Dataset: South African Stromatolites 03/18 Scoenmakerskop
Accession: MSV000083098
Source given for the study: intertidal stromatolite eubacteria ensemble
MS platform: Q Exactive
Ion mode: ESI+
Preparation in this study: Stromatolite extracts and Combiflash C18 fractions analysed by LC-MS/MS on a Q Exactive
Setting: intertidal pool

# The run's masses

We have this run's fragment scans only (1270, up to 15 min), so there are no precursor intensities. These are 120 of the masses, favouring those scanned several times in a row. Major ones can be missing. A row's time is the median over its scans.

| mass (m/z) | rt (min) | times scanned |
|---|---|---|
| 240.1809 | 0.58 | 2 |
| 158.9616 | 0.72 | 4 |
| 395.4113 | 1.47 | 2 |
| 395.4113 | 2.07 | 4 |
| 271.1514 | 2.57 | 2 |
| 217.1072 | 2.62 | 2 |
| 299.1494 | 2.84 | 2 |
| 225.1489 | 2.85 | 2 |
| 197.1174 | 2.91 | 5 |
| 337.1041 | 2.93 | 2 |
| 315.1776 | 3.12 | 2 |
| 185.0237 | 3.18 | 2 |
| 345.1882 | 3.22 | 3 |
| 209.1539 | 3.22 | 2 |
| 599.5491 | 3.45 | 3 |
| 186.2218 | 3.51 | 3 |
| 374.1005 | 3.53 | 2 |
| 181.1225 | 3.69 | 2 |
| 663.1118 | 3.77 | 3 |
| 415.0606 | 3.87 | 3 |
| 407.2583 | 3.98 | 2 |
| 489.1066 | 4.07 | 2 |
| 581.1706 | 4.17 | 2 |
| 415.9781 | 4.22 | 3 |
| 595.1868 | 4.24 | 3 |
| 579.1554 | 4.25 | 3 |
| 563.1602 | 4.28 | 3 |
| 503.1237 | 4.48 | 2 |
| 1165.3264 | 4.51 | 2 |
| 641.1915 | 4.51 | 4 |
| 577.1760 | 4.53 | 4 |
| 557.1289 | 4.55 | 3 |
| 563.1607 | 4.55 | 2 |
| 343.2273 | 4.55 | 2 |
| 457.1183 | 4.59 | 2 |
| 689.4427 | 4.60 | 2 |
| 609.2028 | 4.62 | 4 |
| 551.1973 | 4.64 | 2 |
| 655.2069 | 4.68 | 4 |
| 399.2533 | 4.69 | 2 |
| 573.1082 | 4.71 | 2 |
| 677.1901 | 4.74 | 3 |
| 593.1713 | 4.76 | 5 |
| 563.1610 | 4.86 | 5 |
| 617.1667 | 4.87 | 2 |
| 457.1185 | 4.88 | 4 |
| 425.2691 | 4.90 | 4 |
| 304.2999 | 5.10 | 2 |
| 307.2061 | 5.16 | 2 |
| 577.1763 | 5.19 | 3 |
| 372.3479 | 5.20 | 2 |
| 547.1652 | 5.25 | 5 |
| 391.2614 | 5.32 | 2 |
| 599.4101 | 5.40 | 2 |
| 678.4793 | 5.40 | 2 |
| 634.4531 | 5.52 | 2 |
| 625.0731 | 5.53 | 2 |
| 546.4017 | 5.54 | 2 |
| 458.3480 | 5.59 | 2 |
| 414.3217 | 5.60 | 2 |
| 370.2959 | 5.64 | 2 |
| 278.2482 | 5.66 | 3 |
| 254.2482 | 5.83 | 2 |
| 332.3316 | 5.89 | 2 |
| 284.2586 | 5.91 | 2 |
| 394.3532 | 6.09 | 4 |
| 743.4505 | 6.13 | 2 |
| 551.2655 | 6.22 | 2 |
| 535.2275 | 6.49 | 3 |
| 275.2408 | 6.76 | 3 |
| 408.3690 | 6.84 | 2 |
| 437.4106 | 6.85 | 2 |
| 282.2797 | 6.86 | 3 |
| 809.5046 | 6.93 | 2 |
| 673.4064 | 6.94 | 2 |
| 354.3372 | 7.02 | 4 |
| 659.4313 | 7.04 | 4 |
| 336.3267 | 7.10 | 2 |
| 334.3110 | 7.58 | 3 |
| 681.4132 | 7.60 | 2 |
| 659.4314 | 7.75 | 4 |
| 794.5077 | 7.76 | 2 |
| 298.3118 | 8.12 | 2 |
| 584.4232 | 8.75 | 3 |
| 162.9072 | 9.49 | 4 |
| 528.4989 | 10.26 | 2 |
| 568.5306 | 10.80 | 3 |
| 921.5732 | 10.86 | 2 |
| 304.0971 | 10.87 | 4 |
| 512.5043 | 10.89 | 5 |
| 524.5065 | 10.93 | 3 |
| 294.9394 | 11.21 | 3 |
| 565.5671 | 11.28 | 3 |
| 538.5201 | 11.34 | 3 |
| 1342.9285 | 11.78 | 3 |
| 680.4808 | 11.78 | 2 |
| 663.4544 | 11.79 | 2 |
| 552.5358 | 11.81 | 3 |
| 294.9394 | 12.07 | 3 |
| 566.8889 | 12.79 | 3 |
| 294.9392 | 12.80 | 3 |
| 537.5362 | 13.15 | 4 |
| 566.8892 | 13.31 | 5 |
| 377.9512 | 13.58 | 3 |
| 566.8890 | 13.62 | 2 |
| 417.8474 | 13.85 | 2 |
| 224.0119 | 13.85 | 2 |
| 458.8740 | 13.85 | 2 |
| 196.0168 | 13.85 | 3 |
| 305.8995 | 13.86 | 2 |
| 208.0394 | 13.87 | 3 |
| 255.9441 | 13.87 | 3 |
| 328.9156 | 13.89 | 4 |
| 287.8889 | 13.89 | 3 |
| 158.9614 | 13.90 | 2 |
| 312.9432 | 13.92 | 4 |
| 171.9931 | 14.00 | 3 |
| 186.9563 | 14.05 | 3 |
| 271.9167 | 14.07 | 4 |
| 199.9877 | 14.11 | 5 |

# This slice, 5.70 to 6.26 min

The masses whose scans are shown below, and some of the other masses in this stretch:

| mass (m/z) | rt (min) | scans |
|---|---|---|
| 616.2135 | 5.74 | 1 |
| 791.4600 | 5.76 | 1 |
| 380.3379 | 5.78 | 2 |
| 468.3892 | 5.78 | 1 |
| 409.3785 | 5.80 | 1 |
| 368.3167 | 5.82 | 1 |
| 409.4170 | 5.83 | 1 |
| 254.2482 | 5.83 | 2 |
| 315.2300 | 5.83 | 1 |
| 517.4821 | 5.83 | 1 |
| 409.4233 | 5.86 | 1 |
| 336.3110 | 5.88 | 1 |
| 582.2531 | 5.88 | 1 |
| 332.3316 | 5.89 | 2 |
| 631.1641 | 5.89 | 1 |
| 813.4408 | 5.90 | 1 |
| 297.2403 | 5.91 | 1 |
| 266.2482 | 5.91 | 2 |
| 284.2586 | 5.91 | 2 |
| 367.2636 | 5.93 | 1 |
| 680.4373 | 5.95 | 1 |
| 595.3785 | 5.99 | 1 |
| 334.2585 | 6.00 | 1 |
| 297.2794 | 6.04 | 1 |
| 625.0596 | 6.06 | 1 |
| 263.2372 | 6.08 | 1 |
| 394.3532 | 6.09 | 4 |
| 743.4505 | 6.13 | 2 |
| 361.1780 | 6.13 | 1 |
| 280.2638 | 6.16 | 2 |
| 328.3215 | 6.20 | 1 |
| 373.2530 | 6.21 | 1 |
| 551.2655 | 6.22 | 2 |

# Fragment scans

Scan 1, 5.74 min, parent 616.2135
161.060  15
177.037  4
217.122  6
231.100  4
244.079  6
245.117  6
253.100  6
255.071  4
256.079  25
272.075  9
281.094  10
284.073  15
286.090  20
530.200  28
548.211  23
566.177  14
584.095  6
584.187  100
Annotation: Mass differences fit CH4O to 584.187. Formula candidates: C25H40NNaO13P+, score 0.08. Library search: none.

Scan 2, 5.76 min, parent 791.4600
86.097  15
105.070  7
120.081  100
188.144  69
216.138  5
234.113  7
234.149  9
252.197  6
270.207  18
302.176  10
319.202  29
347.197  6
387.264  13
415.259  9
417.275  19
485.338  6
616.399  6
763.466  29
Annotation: Ion C44H63N4O9+, likely [M+H]+ of C44H62N4O9; structure open. Estimated probability 0.96.
Peak assignments:
- 86.097 C5H12N+
- 105.070 C8H9+
- 120.081 C8H10N+
- 188.144 C13H18N+
- 216.138 C14H18NO+
- 234.113 C13H16NO3+
- 234.149 C14H20NO2+
- 252.197 C15H26NO2+
- 270.207 C15H28NO3+
- 302.176 C18H24NO3+
- 319.202 C18H27N2O3+
- 347.197 C19H27N2O4+
- 387.264 C23H35N2O3+
- 415.259 C24H35N2O4+
- 417.275 C24H37N2O4+
- 485.338 C29H45N2O4+
- 616.399 C39H54NO5+
- 763.466 C43H63N4O8+ (CO lost)

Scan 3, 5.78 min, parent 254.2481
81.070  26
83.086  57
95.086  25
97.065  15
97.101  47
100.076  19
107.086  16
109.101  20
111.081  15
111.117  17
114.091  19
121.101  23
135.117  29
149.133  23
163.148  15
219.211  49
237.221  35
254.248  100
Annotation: Ion C16H32NO+, likely [M+H]+ of C16H31NO; structure open. Estimated probability 0.74.
Peak assignments:
- 81.070 C6H9+
- 83.086 C6H11+
- 95.086 C7H11+
- 97.065 C6H9O+
- 97.101 C7H13+
- 100.076 C5H10NO+
- 107.086 C8H11+
- 109.101 C8H13+
- 111.081 C7H11O+
- 111.117 C8H15+
- 114.091 C6H12NO+
- 121.101 C9H13+
- 135.117 C10H15+
- 219.211 C16H27+ (H2O + NH3 lost)
- 237.221 C16H29O+ (NH3 lost)
- 254.248 C16H32NO+ (precursor)

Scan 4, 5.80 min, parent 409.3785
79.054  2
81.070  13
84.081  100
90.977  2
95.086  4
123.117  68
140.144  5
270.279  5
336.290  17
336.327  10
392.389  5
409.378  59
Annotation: Formula candidates: C25H49N2O2+, score 0.82. Assuming C25H49N2O2+: assigned ions: 336.327 C22H42NO+, 336.290 C21H38NO2+, 270.279 C17H36NO+, 140.144 C9H18N+, 123.117 C9H15+, 84.081 C5H10N+, 81.070 C6H9+. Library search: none.

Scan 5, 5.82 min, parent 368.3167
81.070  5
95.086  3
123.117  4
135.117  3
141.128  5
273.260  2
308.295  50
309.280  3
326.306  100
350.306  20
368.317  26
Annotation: Ion formula probably C22H42NO3+. Estimated probability 0.86.
Peak assignments:
- 81.070 C6H9+
- 141.128 C9H17O+
- 308.295 C20H38NO+ (C2H4O2 lost)
- 326.306 C20H40NO2+ (C2H2O lost)
- 350.306 C22H40NO2+ (H2O lost)
- 368.317 C22H42NO3+ (precursor)

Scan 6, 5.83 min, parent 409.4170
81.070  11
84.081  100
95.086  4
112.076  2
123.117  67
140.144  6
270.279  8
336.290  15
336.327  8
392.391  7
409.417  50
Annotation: Formula candidates: C26H53N2O+, score 0.77. If right, neutral C26H52N2O, [M+H]+. Assuming C26H53N2O+: assigned product ions: 336.327 C22H42NO+, 270.279 C17H36NO+, 140.144 C9H18N+, 123.117 C9H15+, 84.081 C5H10N+, 81.070 C6H9+. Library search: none. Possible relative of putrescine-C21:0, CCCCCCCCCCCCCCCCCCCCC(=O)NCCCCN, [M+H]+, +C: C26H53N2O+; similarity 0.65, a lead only.

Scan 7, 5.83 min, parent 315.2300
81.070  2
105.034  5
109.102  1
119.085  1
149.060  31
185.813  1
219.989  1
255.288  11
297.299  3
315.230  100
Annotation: Composition C19H32NaO2+; not identified further. This ion alone may not settle the call.

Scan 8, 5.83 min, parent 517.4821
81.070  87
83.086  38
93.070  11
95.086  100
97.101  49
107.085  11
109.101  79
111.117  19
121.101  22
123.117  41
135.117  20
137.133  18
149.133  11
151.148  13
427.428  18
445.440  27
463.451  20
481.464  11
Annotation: Ion C31H65O5+, likely [M+H]+ of C31H64O5; structure open. Estimated probability 0.97. Likely class: Fatty Acyls.
Peak assignments:
- 81.070 C6H9+
- 83.086 C6H11+
- 93.070 C7H9+
- 95.086 C7H11+
- 97.101 C7H13+
- 107.085 C8H11+
- 109.101 C8H13+
- 111.117 C8H15+
- 121.101 C9H13+
- 123.117 C9H15+
- 135.117 C10H15+
- 137.133 C10H17+
- 149.133 C11H17+
- 151.148 C11H19+
- 445.440 C31H57O+
- 463.451 C31H59O2+ (3 H2O lost)
- 481.464 C31H61O3+ (2 H2O lost)

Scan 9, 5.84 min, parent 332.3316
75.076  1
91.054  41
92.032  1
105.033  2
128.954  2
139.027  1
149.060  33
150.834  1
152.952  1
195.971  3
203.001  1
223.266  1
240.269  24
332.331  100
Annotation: Composition C23H42N+; not identified further. Estimated probability 1.00. Likely class: Benzene and substituted derivatives.
Peak assignments:
- 91.054 C7H7+
- 240.269 C16H34N+ (C7H8 lost)
- 332.331 C23H42N+ (precursor)

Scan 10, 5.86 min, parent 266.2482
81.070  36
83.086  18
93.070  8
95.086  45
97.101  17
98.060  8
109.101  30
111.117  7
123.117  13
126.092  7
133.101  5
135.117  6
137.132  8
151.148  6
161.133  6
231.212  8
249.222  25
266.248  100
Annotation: Composition C17H32NO+; not identified further. Estimated probability 0.99.
Peak assignments:
- 81.070 C6H9+
- 83.086 C6H11+
- 93.070 C7H9+
- 95.086 C7H11+
- 97.101 C7H13+
- 98.060 C5H8NO+
- 109.101 C8H13+
- 111.117 C8H15+
- 123.117 C9H15+
- 126.092 C7H12NO+
- 133.101 C10H13+
- 135.117 C10H15+
- 137.132 C10H17+
- 151.148 C11H19+
- 249.222 C17H29O+ (NH3 lost)
- 266.248 C17H32NO+ (precursor)

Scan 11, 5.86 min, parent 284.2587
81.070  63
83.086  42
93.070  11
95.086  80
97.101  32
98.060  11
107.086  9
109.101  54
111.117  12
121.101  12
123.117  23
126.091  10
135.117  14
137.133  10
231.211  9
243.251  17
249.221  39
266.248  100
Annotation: Composition C17H34NO2+; not identified further. Estimated probability 0.99.
Peak assignments:
- 81.070 C6H9+
- 83.086 C6H11+
- 93.070 C7H9+
- 95.086 C7H11+
- 97.101 C7H13+
- 98.060 C5H8NO+
- 107.086 C8H11+
- 109.101 C8H13+
- 111.117 C8H15+
- 121.101 C9H13+
- 123.117 C9H15+
- 126.091 C7H12NO+
- 135.117 C10H15+
- 137.133 C10H17+
- 231.211 C17H27+ (2 H2O + NH3 lost)
- 249.221 C17H29O+ (H2O + NH3 lost)
- 266.248 C17H32NO+ (H2O lost)

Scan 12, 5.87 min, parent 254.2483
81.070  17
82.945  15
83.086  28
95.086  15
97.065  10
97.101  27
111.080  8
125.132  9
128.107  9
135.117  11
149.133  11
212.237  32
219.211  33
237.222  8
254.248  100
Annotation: Composition C16H32NO+; not identified further. Estimated probability 0.99.
Peak assignments:
- 81.070 C6H9+
- 83.086 C6H11+
- 95.086 C7H11+
- 97.065 C6H9O+
- 97.101 C7H13+
- 111.080 C7H11O+
- 125.132 C9H17+
- 128.107 C7H14NO+
- 135.117 C10H15+
- 212.237 C14H30N+ (C2H2O lost)
- 219.211 C16H27+ (H2O + NH3 lost)
- 237.222 C16H29O+ (NH3 lost)
- 254.248 C16H32NO+ (precursor)

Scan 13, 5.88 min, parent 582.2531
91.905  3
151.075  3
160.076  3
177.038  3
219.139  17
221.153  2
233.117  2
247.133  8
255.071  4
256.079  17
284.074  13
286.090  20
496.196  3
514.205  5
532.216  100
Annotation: Formula candidates: C26H41NNaO12+, score 0.15; C21H45NO15P+, score 0.12. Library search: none.

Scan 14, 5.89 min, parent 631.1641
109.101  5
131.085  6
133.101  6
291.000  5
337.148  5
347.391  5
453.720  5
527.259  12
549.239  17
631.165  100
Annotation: Ion formula probably C28H32NaO15+.

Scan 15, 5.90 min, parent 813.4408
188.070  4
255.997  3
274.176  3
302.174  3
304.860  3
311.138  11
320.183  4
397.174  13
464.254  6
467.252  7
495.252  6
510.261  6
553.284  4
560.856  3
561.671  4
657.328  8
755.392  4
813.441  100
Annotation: Ion C44H62N4NaO9+, likely [M+Na]+ of C44H62N4O9; structure open. This ion alone may not settle the call. Estimated probability 0.86.
Peak assignments:
- 188.070 C11H10NO2+
- 274.176 C12H24N3O4+
- 311.138 C16H20N2NaO3+
- 320.183 C16H27NNaO4+
- 467.252 C25H36N2NaO5+
- 553.284 C24H42N4NaO9+
- 813.441 C44H62N4NaO9+ (precursor)

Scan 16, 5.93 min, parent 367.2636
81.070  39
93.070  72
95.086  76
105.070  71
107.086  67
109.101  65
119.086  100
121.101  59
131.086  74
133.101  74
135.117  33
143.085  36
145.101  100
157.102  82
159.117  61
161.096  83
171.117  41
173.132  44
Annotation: Composition C25H35O2+; not identified further. Estimated probability 0.99. Likely class: Prenol lipids.
Peak assignments:
- 81.070 C6H9+
- 93.070 C7H9+
- 95.086 C7H11+
- 105.070 C8H9+
- 107.086 C8H11+
- 109.101 C8H13+
- 119.086 C9H11+
- 121.101 C9H13+
- 131.086 C10H11+
- 133.101 C10H13+
- 135.117 C10H15+
- 143.085 C11H11+
- 145.101 C11H13+
- 157.102 C12H13+
- 159.117 C12H15+
- 161.096 C11H13O+
- 171.117 C13H15+
- 173.132 C13H17+
Possible structures (probability):
- CC(C=O)=CC=CC=C(C)C=CC=C(C)C=CC1C(C)=CC(O)CC1(C)C as [M+H]+: 0.19
- CC(C=O)=CC=CC=C(C)C=CC=C(C)C=CC1(O)C(C)(C)CCCC1(C)O as [M+H-H2O]+: 0.08
- none of these: 0.73

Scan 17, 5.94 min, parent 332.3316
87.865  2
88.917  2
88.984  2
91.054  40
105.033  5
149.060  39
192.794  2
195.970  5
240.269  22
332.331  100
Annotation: Composition C23H42N+; not identified further. Estimated probability 1.00. Likely class: Benzene and substituted derivatives.
Peak assignments:
- 91.054 C7H7+
- 240.269 C16H34N+ (C7H8 lost)
- 332.331 C23H42N+ (precursor)

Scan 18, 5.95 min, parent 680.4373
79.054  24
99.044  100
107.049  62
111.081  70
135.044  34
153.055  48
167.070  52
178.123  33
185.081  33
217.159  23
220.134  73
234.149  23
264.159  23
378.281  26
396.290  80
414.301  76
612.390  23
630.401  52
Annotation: Ion formula probably C37H62NO10+. Estimated probability 0.83.
Peak assignments:
- 79.054 C6H7+
- 99.044 C5H7O2+
- 107.049 C7H7O+
- 111.081 C7H11O+
- 135.044 C8H7O2+
- 153.055 C8H9O3+
- 167.070 C9H11O3+
- 178.123 C11H16NO+
- 185.081 C9H13O4+
- 217.159 C15H21O+
- 220.134 C13H18NO2+
- 234.149 C14H20NO2+
- 264.159 C15H22NO3+
- 396.290 C26H38NO2+
- 414.301 C26H40NO3+
- 612.390 C36H54NO7+
- 630.401 C36H56NO8+

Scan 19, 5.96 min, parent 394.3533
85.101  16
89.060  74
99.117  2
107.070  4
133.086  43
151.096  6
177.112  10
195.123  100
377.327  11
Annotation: Ion C21H48NO5+, likely [M+NH4]+ of C21H44O5; structure open. Estimated probability 0.97. Likely class: Organooxygen compounds.
Peak assignments:
- 85.101 C6H13+
- 107.070 C4H11O3+
- 151.096 C6H15O4+
- 195.123 C8H19O5+
- 377.327 C21H45O5+ (NH3 lost)
Possible structures for C21H44O5 [M+NH4]+ (probability):
- 2-[2-[2-(2-tridecoxyethoxy)ethoxy]ethoxy]ethanol, CCCCCCCCCCCCCOCCOCCOCCOCCO: 0.13
- 2-[2-[2-(2-tridecan-7-yloxyethoxy)ethoxy]ethoxy]ethanol, CCCCCCC(CCCCCC)OCCOCCOCCOCCO: 0.06
- CCCCCCCCCCCC(C)OCCOCCOCCOCCO (in silico): 0.04
- none of these: 0.77

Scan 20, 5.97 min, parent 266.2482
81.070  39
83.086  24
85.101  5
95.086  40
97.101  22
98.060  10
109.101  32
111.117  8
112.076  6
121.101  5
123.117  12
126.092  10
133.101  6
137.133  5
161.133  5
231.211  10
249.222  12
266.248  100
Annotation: Composition C17H32NO+; not identified further. Estimated probability 0.99.
Peak assignments:
- 81.070 C6H9+
- 83.086 C6H11+
- 85.101 C6H13+
- 95.086 C7H11+
- 97.101 C7H13+
- 98.060 C5H8NO+
- 109.101 C8H13+
- 111.117 C8H15+
- 112.076 C6H10NO+
- 121.101 C9H13+
- 123.117 C9H15+
- 126.092 C7H12NO+
- 133.101 C10H13+
- 137.133 C10H17+
- 231.211 C17H27+ (H2O + NH3 lost)
- 249.222 C17H29O+ (NH3 lost)
- 266.248 C17H32NO+ (precursor)

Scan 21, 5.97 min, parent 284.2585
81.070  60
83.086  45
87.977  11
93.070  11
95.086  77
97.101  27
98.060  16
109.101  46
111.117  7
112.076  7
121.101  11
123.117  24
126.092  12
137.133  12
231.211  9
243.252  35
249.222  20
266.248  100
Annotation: Composition C17H34NO2+; not identified further. Estimated probability 0.99.
Peak assignments:
- 81.070 C6H9+
- 83.086 C6H11+
- 93.070 C7H9+
- 95.086 C7H11+
- 97.101 C7H13+
- 98.060 C5H8NO+
- 109.101 C8H13+
- 111.117 C8H15+
- 112.076 C6H10NO+
- 121.101 C9H13+
- 123.117 C9H15+
- 126.092 C7H12NO+
- 137.133 C10H17+
- 231.211 C17H27+ (2 H2O + NH3 lost)
- 249.222 C17H29O+ (H2O + NH3 lost)
- 266.248 C17H32NO+ (H2O lost)

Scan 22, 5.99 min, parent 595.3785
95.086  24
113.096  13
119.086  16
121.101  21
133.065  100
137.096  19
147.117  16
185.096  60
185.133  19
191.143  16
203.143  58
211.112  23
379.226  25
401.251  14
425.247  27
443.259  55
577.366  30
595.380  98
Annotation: Fragments with one fitting formula: 147.117 C11H15+, 137.096 C9H13O+, 121.101 C9H13+, 119.086 C9H11+, 113.096 C7H13O+, 95.086 C7H11+. Formula candidates: C32H55N2O6S+, score 0.28. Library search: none.

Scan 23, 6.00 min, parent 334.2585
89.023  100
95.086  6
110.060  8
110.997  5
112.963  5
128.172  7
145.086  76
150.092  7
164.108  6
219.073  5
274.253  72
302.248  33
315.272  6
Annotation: Fragments with one fitting formula: 145.086 C7H13O3+, 110.060 C6H8NO+, 95.086 C7H11+, 89.023 C3H5O3+. No confident formula. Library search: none.

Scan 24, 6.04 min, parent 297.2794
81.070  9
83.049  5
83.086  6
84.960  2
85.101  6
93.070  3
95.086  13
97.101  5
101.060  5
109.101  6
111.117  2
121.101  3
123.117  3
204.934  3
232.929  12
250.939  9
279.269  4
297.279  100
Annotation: Composition C19H37O2+; not identified further. Estimated probability 1.00.
Peak assignments:
- 81.070 C6H9+
- 83.049 C5H7O+
- 83.086 C6H11+
- 85.101 C6H13+
- 93.070 C7H9+
- 95.086 C7H11+
- 97.101 C7H13+
- 101.060 C5H9O2+
- 109.101 C8H13+
- 111.117 C8H15+
- 121.101 C9H13+
- 123.117 C9H15+
- 279.269 C19H35O+ (H2O lost)
- 297.279 C19H37O2+ (precursor)

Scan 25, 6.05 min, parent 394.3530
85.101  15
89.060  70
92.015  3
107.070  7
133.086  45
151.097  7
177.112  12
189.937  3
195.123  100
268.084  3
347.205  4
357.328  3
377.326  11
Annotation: Ion C21H48NO5+, likely [M+NH4]+ of C21H44O5; structure open. Estimated probability 0.97. Likely class: Organooxygen compounds.
Peak assignments:
- 85.101 C6H13+
- 107.070 C4H11O3+
- 151.097 C6H15O4+
- 195.123 C8H19O5+
- 377.326 C21H45O5+ (NH3 lost)
Possible structures for C21H44O5 [M+NH4]+ (probability):
- 2-[2-[2-(2-tridecoxyethoxy)ethoxy]ethoxy]ethanol, CCCCCCCCCCCCCOCCOCCOCCOCCO: 0.13
- 2-[2-[2-(2-tridecan-7-yloxyethoxy)ethoxy]ethoxy]ethanol, CCCCCCC(CCCCCC)OCCOCCOCCOCCO: 0.06
- CCCCCCCCCCCC(C)OCCOCCOCCOCCO (in silico): 0.04
- none of these: 0.77

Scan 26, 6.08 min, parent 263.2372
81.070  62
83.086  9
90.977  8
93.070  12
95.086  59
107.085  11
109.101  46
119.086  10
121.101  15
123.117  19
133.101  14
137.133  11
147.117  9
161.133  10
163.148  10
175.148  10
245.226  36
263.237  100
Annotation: Composition C18H31O+; not identified further. Estimated probability 1.00. Likely class: Fatty Acyls.
Peak assignments:
- 81.070 C6H9+
- 83.086 C6H11+
- 93.070 C7H9+
- 95.086 C7H11+
- 107.085 C8H11+
- 109.101 C8H13+
- 119.086 C9H11+
- 121.101 C9H13+
- 123.117 C9H15+
- 133.101 C10H13+
- 137.133 C10H17+
- 147.117 C11H15+
- 161.133 C12H17+
- 163.148 C12H19+
- 175.148 C13H19+ (C5H12O lost)
- 245.226 C18H29+ (H2O lost)
- 263.237 C18H31O+ (precursor)

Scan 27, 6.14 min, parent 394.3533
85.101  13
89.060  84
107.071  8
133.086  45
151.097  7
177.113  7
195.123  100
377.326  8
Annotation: Ion C21H48NO5+, likely [M+NH4]+ of C21H44O5; structure open. Estimated probability 0.97.
Peak assignments:
- 85.101 C6H13+
- 107.071 C4H11O3+
- 151.097 C6H15O4+
- 195.123 C8H19O5+
- 377.326 C21H45O5+ (NH3 lost)
Possible structures for C21H44O5 [M+NH4]+ (probability):
- 2-[2-[2-(2-tridecoxyethoxy)ethoxy]ethoxy]ethanol, CCCCCCCCCCCCCOCCOCCOCCOCCO: 0.13
- 2-[2-[2-(2-tridecan-7-yloxyethoxy)ethoxy]ethoxy]ethanol, CCCCCCC(CCCCCC)OCCOCCOCCOCCO: 0.06
- CCCCCCCCCCCC(C)OCCOCCOCCOCCO (in silico): 0.04
- none of these: 0.77

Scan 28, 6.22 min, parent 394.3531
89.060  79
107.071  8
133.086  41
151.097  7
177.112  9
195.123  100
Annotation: Ion C21H48NO5+, likely [M+NH4]+ of C21H44O5; structure open. Estimated probability 0.98. Likely class: Organooxygen compounds.
Peak assignments:
- 107.071 C4H11O3+
- 151.097 C6H15O4+
- 195.123 C8H19O5+
Possible structures for C21H44O5 [M+NH4]+ (probability):
- 2-[2-[2-(2-tridecoxyethoxy)ethoxy]ethoxy]ethanol, CCCCCCCCCCCCCOCCOCCOCCOCCO: 0.13
- 2-[2-[2-(2-tridecan-7-yloxyethoxy)ethoxy]ethoxy]ethanol, CCCCCCC(CCCCCC)OCCOCCOCCOCCO: 0.06
- CCCCCCCCCCCC(C)OCCOCCOCCOCCO (in silico): 0.04
- none of these: 0.77

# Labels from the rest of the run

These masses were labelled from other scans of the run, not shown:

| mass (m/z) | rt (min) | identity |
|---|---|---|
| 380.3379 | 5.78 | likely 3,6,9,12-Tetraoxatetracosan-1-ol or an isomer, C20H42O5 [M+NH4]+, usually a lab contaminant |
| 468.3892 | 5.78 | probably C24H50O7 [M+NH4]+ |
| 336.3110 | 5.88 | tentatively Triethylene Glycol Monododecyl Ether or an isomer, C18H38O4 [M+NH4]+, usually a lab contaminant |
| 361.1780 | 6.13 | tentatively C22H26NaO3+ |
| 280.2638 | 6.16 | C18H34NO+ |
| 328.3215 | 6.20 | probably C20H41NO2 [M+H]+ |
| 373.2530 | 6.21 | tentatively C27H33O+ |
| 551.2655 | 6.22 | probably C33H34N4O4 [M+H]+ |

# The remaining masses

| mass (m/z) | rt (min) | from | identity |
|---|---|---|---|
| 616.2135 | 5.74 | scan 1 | not assigned |
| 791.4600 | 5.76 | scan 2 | probably C44H62N4O9 [M+H]+ |
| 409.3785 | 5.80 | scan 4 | not assigned |
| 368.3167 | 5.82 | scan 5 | tentatively C22H42NO3+ |
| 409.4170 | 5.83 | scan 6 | not assigned |
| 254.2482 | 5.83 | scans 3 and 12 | probably C16H31NO [M+H]+ |
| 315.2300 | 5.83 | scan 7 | probably C19H32NaO2+ |
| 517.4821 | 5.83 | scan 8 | probably C31H64O5 [M+H]+ |
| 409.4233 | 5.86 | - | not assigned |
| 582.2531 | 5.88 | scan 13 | not assigned |
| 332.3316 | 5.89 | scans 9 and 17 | C23H42N+ |
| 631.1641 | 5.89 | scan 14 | tentatively C28H32NaO15+ |
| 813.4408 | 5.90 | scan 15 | probably C44H62N4O9 [M+Na]+ |
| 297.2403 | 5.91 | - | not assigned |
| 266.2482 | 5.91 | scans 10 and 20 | C17H32NO+ |
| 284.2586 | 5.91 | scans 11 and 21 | C17H34NO2+ |
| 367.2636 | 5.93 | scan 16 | C25H35O2+ |
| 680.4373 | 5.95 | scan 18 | tentatively C37H62NO10+ |
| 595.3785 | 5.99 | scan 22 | not assigned |
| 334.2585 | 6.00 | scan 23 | not assigned |
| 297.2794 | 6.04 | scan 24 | C19H37O2+ |
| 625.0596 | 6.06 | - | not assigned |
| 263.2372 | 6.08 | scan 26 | C18H31O+ |
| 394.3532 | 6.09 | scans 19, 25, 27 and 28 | probably C21H44O5 [M+NH4]+ |
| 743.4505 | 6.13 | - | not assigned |